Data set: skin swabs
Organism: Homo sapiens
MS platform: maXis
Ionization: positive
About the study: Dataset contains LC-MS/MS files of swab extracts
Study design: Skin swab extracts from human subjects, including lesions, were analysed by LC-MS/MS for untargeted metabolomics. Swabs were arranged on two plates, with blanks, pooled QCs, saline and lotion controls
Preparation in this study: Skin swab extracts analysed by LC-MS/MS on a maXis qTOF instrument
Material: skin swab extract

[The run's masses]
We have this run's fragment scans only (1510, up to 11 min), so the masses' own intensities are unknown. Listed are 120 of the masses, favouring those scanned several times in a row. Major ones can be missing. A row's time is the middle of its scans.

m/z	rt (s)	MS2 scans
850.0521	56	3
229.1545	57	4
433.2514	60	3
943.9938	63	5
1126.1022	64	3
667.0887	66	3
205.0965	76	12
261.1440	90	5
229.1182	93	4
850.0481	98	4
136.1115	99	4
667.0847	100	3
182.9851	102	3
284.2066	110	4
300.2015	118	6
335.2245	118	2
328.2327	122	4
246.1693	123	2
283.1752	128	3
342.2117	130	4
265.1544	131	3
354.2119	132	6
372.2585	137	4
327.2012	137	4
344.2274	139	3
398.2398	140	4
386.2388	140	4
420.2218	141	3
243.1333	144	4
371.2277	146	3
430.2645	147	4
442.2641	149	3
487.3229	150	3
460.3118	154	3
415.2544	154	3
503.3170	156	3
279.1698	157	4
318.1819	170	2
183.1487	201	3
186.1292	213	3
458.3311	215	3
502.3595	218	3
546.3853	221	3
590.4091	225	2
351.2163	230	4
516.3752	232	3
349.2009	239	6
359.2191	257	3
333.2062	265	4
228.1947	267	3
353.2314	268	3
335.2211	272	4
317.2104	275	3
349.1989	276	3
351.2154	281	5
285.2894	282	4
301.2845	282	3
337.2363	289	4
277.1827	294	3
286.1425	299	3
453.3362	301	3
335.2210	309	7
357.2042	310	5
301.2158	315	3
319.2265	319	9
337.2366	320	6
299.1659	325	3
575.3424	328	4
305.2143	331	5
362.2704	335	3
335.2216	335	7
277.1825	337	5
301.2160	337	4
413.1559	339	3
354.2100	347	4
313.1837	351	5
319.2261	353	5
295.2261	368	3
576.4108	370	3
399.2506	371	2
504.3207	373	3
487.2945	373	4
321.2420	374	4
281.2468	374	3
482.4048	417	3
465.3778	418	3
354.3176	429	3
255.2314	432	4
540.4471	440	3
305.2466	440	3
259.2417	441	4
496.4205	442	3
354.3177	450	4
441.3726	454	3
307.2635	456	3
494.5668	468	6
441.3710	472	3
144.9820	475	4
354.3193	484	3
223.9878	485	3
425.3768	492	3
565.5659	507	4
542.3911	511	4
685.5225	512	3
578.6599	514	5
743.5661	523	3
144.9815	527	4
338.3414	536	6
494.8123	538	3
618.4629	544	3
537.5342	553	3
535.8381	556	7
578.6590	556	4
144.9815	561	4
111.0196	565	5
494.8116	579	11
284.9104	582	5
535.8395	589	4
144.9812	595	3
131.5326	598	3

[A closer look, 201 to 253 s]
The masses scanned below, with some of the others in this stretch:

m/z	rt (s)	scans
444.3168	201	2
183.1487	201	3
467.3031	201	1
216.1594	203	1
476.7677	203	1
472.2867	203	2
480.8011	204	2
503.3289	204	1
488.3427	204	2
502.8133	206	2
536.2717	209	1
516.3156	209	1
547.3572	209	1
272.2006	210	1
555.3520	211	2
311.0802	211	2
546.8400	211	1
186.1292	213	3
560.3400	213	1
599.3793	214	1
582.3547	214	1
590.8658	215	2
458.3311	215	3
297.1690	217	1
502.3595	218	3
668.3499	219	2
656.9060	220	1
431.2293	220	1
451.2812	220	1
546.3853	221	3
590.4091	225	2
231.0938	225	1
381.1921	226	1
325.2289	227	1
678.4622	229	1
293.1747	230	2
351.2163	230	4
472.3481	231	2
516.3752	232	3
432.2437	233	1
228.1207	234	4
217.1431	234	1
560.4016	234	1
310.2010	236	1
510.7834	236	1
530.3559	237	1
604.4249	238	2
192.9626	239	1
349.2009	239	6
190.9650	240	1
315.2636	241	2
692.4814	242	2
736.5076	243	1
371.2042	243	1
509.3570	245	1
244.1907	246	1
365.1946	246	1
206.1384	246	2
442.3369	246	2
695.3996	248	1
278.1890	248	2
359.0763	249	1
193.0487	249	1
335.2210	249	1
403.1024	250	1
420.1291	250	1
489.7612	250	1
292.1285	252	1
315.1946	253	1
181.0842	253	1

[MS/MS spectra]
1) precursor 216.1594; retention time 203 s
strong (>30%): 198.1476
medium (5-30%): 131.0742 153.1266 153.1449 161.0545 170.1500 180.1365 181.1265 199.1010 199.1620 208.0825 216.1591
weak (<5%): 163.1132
Likely formula C11H21NO3 ([M+H]+, ion C11H22NO3+). Estimated probability 0.80.
Assigned peaks:
153.1266: C10H17O+
163.1132: C11H15O+
180.1365: C11H18NO+
198.1476: C11H20NO2+
216.1591: precursor

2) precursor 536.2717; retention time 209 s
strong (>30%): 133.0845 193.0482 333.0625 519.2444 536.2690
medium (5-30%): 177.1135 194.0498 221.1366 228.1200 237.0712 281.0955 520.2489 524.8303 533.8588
Ion formula C24H42NO12+; adduct and structure open. Estimated probability 0.98. Likely class: Benzene and substituted derivatives.
Assigned peaks:
133.0845: C6H13O3+
177.1135: C8H17O4+
193.0482: C10H9O4+
221.1366: C10H21O5+
228.1200: C11H18NO4+
281.0955: C21H13O+
519.2444: C24H39O12+
536.2690: precursor

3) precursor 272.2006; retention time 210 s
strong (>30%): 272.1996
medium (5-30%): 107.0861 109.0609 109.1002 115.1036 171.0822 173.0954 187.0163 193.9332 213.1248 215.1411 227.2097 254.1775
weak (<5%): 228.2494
Neutral losses: C3H9N to 213.1248. Fragments with one fitting formula: 107.0861 C8H11+.

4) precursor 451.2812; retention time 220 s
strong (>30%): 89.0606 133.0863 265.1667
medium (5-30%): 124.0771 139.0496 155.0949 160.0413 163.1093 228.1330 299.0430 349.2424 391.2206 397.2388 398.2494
Fragments with one fitting formula: 89.0606 C4H9O2+. Tentative formulas, best first: C24H39N2O6+, score 0.13.

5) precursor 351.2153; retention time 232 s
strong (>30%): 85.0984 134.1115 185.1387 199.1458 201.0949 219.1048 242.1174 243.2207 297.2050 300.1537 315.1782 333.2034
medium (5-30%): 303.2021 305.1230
Tentative composition C20H31O5+. Much of the strong signal is not assigned to this ion.

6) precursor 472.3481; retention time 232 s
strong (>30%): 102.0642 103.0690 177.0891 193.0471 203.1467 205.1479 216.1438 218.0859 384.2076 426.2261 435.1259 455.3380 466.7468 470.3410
Fragments with one fitting formula: 102.0642 C3H8N3O+.

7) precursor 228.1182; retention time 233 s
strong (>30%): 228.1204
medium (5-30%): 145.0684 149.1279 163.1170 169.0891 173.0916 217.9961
Ion formula C9H19NNaO4+; adduct and structure open. This ion alone may not settle the call.

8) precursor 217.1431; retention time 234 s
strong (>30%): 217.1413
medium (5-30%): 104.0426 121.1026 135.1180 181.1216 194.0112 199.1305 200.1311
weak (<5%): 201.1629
Tentative composition C11H21O4+. Estimated probability 0.81.
Assigned peaks:
121.1026: C9H13+
135.1180: C10H15+
181.1216: C11H17O2+
199.1305: C11H19O3+
217.1413: precursor
Structure candidates for C11H20O4 [M+H]+, most likely first:
VB-E, CC(C)CCC(O)C1C(=O)OCC1CO 0.14
Undecanedioic acid, O=C(O)CCCCCCCCCC(=O)O 0.05
3,4-dihydroxy-5-methyl-6-pentyloxan-2-one, CCCCCC1OC(=O)C(O)C(O)C1C 0.04
none of these 0.77

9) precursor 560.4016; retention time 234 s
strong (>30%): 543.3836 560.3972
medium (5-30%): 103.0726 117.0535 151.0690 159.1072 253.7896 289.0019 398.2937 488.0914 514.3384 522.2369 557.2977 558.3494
Fragments with one fitting formula: 117.0535 C5H9O3+.

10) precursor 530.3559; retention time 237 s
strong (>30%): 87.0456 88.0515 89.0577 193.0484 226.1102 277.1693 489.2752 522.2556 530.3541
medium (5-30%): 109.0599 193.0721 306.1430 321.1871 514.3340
Fragments with one fitting formula: 89.0577 C4H9O2+, 87.0456 C4H7O2+. Tentative formulas, best first: C26H54NNaO6P+, score 0.11.

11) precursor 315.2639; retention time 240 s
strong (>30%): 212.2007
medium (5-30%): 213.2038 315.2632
Tentatively 2-[3-(decanoylamino)propyl-dimethylazaniumyl]acetate, CCCCCCCCCC(=O)NCCC[N+](C)(C)CC(=O)[O-] (C17H34N2O3, [M+H]+). Estimated probability 0.53.
Assigned peaks:
212.2007: C13H26NO+
315.2632: precursor
Structure candidates for C17H34N2O3 [M+H]+, most likely first:
2-[3-(decanoylamino)propyl-dimethylazaniumyl]acetate, CCCCCCCCCC(=O)NCCC[N+](C)(C)CC(=O)[O-] 0.53
none of these 0.47

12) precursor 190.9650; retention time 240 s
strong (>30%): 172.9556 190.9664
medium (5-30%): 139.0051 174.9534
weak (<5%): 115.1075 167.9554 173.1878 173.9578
Likely formula C7H4Cl2O2 ([M+H]+, ion C7H5Cl2O2+). A better scan would help confirm this. Estimated probability 0.92.
Assigned peaks:
172.9556: C7H3Cl2O+
190.9664: precursor
Structure candidates for C7H4Cl2O2 [M+H]+, most likely first:
2,4-Dichlorobenzoic acid, O=C(O)c1ccc(Cl)cc1Cl 0.29
2,6-dichlorobenzoic acid, O=C(O)c1c(Cl)cccc1Cl 0.16
2,5-dichlorobenzoic acid, O=C(O)c1cc(Cl)ccc1Cl 0.06
3,4-dichlorobenzoic acid, O=C(O)c1ccc(Cl)c(Cl)c1 0.05
none of these 0.44

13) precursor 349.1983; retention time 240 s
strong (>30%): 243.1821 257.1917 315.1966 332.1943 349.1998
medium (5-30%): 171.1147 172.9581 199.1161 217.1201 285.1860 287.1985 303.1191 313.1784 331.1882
Tentative composition C20H29O5+.

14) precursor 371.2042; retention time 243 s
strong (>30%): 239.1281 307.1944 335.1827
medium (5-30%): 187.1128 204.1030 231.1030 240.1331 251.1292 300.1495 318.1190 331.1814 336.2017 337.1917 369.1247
Neutral losses: 2 H2O to 335.1827.

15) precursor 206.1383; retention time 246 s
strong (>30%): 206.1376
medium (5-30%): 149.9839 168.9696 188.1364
Ion formula C9H20NO4+; adduct and structure open. A better scan would help confirm this.

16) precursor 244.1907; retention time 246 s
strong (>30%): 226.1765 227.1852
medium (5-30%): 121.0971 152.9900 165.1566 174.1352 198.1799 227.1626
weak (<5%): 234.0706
Ion formula C13H26NO3+; adduct and structure open. A better scan would help confirm this.

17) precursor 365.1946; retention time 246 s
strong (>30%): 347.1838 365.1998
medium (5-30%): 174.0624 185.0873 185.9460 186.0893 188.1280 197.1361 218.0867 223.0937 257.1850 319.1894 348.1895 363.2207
Tentative composition C20H29O6+.

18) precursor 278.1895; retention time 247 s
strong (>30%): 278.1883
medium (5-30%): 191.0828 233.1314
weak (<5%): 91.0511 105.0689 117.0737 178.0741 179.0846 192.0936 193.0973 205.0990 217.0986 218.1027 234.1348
Ion formula C20H24N+; adduct and structure open. A better scan would help confirm this. Estimated probability 0.95.
Assigned peaks:
105.0689: C8H9+
179.0846: C14H11+
205.0990: C16H13+
233.1314: C18H17+
278.1883: precursor

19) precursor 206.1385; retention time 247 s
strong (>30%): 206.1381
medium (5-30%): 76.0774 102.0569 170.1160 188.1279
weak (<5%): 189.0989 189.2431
Likely Dexpanthenol, CC(C)(CO)C(O)C(=O)NCCCO (C9H19NO4, [M+H]+). Estimated probability 0.81.
Assigned peaks:
76.0774: C3H10NO+
170.1160: C9H16NO2+
188.1279: C9H18NO3+
206.1381: precursor
Structure candidates for C9H19NO4 [M+H]+, most likely first:
Dexpanthenol, CC(C)(CO)C(O)C(=O)NCCCO 0.81
none of these 0.19

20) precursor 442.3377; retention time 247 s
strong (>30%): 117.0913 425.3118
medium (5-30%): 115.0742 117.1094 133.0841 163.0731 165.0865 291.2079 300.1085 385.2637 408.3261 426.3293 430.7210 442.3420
Neutral losses: NH3 to 425.3118.

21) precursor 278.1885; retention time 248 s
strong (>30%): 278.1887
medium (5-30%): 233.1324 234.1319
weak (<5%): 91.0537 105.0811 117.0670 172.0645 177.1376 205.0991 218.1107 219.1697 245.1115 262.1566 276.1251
Ion formula C20H24N+; adduct and structure open.

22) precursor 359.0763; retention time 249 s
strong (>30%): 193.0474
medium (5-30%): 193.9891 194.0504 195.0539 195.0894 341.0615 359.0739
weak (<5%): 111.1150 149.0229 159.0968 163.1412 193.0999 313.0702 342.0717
Likely formula C18H14O8 ([M+H]+, ion C18H15O8+). Estimated probability 0.77.
Assigned peaks:
149.0229: C8H5O3+
193.0474: C10H9O4+
193.0999: C15H13+
341.0615: C18H13O7+
359.0739: precursor
Structure candidates for C18H14O8 [M+H]+, most likely first:
O=C(OCCOC(=O)c1ccc2c(c1)OCO2)c1ccc2c(c1)OCO2 0.15
O=C(O)c1ccccc1C(=O)OCCOC(=O)c1ccccc1C(=O)O 0.13
4-[2-(4-carboxybenzoyl)oxyethoxycarbonyl]benzoic acid, O=C(O)c1ccc(C(=O)OCCOC(=O)c2ccc(C(=O)O)cc2)cc1 0.11
3-[2-(3-carboxybenzoyl)oxyethoxycarbonyl]benzoic acid, O=C(O)c1cccc(C(=O)OCCOC(=O)c2cccc(C(=O)O)c2)c1 0.05
none of these 0.56

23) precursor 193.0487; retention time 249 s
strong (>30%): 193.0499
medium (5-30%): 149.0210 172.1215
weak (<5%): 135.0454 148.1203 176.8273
Ion formula C10H9O4+; adduct and structure open. A better scan would help confirm this.

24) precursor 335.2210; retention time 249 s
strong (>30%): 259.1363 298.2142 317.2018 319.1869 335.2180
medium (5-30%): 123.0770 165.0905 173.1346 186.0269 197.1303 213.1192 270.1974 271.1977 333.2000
Tentative composition C20H31O4+. A better scan would help confirm this. Much of the strong signal is not assigned to this ion.

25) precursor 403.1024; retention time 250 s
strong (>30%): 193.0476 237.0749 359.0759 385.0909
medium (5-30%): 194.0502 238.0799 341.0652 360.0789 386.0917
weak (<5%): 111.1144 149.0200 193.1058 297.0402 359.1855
Tentatively O=C(O)c1ccc(C(=O)OCCOC(=O)c2ccc(C(=O)OCCO)cc2)cc1 (C20H18O9, [M+H]+). Estimated probability 0.56.
Assigned peaks:
193.0476: C10H9O4+
237.0749: C12H13O5+
297.0402: C16H9O6+
341.0652: C18H13O7+
359.0759: C18H15O8+
385.0909: C20H17O8+
Structure candidates for C20H18O9 [M+H]+, most likely first:
O=C(O)c1ccc(C(=O)OCCOC(=O)c2ccc(C(=O)OCCO)cc2)cc1 0.56
O=C(O)c1ccc(C(=O)OCCOCCOC(=O)c2ccc(C(=O)O)cc2)cc1 0.03
none of these 0.41

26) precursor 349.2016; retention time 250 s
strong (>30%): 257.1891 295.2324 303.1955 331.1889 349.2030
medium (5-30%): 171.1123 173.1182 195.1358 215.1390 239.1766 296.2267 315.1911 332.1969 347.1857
Likely formula C20H28O5 ([M+H]+, ion C20H29O5+). Estimated probability 0.79.
Assigned peaks:
173.1182: C9H17O3+
195.1358: C12H19O2+
239.1766: C18H23+
257.1891: C18H25O+
303.1955: C19H27O3+
331.1889: C20H27O4+
349.2030: precursor

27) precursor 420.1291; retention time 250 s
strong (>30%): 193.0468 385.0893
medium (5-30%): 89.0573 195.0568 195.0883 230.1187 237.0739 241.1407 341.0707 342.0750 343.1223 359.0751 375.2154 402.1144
Appears at about the same time as scan 25, and the two masses fit one molecule, C20H18O9, as [M+H]+ there and [M+NH4]+ here. That would make the ion C20H22NO9+.

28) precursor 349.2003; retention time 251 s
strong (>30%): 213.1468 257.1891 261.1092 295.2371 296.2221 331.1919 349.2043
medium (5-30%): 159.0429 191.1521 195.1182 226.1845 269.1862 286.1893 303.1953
Likely formula C20H28O5 ([M+H]+, ion C20H29O5+). Estimated probability 0.71.
Assigned peaks:
159.0429: C10H7O2+
213.1468: C12H21O3+
257.1891: C18H25O+
261.1092: C15H17O4+
303.1953: C19H27O3+
331.1919: C20H27O4+
349.2043: precursor

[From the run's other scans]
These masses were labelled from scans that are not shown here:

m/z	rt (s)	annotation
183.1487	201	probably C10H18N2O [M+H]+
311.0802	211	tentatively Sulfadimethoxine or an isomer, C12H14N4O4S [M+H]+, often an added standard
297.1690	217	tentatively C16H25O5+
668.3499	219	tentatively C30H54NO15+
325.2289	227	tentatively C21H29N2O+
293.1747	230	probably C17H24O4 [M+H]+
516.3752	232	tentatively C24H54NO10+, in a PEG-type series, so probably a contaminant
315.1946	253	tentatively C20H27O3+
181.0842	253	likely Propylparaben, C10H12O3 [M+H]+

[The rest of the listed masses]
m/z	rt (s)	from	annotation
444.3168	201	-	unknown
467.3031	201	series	likely a PEG-type polymer or detergent, one of a series 44.026 Da apart in neutral mass
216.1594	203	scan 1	probably C11H21NO3 [M+H]+
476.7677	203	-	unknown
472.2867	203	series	likely a PEG-type polymer or detergent, one of a series 44.026 Da apart in neutral mass
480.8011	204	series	likely a PEG-type polymer or detergent, one of a series 44.026 Da apart in neutral mass
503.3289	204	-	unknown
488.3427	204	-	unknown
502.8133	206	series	likely a PEG-type polymer or detergent, one of a series 44.026 Da apart in neutral mass
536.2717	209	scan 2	C24H42NO12+
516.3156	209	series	likely a PEG-type polymer or detergent, one of a series 44.026 Da apart in neutral mass
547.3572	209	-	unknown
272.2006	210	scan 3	unknown
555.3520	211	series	likely a PEG-type polymer or detergent, one of a series 44.026 Da apart in neutral mass
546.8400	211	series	likely a PEG-type polymer or detergent, one of a series 44.026 Da apart in neutral mass
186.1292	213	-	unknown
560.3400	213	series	likely a PEG-type polymer or detergent, one of a series 44.026 Da apart in neutral mass
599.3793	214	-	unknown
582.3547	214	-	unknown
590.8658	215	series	likely a PEG-type polymer or detergent, one of a series 44.026 Da apart in neutral mass
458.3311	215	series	likely a PEG-type polymer or detergent, one of a series 44.026 Da apart in neutral mass
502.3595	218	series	likely a PEG-type polymer or detergent, one of a series 44.026 Da apart in neutral mass
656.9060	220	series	likely a PEG-type polymer or detergent, one of a series 44.026 Da apart in neutral mass
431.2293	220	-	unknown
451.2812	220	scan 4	unknown
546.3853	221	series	likely a PEG-type polymer or detergent, one of a series 44.026 Da apart in neutral mass
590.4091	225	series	likely a PEG-type polymer or detergent, one of a series 44.026 Da apart in neutral mass
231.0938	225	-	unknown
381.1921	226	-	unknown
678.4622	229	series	likely a PEG-type polymer or detergent, one of a series 44.026 Da apart in neutral mass
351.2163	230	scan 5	tentatively C20H31O5+ (the spectrum may be mixed)
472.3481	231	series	likely a PEG-type polymer or detergent, one of a series 44.026 Da apart in neutral mass
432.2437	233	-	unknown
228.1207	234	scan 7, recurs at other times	probably C9H19NNaO4+ (perhaps background, or a peak's tail)
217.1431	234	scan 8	tentatively C11H21O4+
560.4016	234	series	likely a PEG-type polymer or detergent, one of a series 44.026 Da apart in neutral mass
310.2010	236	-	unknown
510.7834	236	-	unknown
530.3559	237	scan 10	unknown
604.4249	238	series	likely a PEG-type polymer or detergent, one of a series 44.026 Da apart in neutral mass
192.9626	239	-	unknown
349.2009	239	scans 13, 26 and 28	probably C20H28O5 [M+H]+
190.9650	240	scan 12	probably C7H4Cl2O2 [M+H]+
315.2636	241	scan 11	tentatively 2-[3-(decanoylamino)propyl-dimethylazaniumyl]acetate, C17H34N2O3 [M+H]+, usually a lab contaminant
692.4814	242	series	likely a PEG-type polymer or detergent, one of a series 44.026 Da apart in neutral mass
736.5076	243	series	likely a PEG-type polymer or detergent, one of a series 44.026 Da apart in neutral mass
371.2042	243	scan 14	unknown
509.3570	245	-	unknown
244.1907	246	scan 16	probably C13H26NO3+
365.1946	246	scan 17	tentatively C20H29O6+
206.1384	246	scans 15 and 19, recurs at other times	likely Dexpanthenol, C9H19NO4 [M+H]+ (perhaps background, or a peak's tail)
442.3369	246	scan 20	unknown
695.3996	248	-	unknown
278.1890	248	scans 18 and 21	probably C20H24N+
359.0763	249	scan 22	probably C18H14O8 [M+H]+
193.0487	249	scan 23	probably C10H9O4+
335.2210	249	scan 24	tentatively C20H31O4+ (the spectrum may be mixed)
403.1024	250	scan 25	tentatively O=C(O)c1ccc(C(=O)OCCOC(=O)c2ccc(C(=O)OCCO)cc2)cc1, C20H18O9 [M+H]+, usually a lab contaminant
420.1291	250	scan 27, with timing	probably [M+NH4]+ of the molecule that gives 403.1024 (C20H18O9), usually a lab contaminant
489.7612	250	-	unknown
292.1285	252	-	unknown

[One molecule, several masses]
- At 250 s, 2 masses probably come from one molecule, tentatively O=C(O)c1ccc(C(=O)OCCOC(=O)c2ccc(C(=O)OCCO)cc2)cc1 (C20H18O9), usually a lab contaminant: 403.1024 [M+H]+ and 420.1291 [M+NH4]+.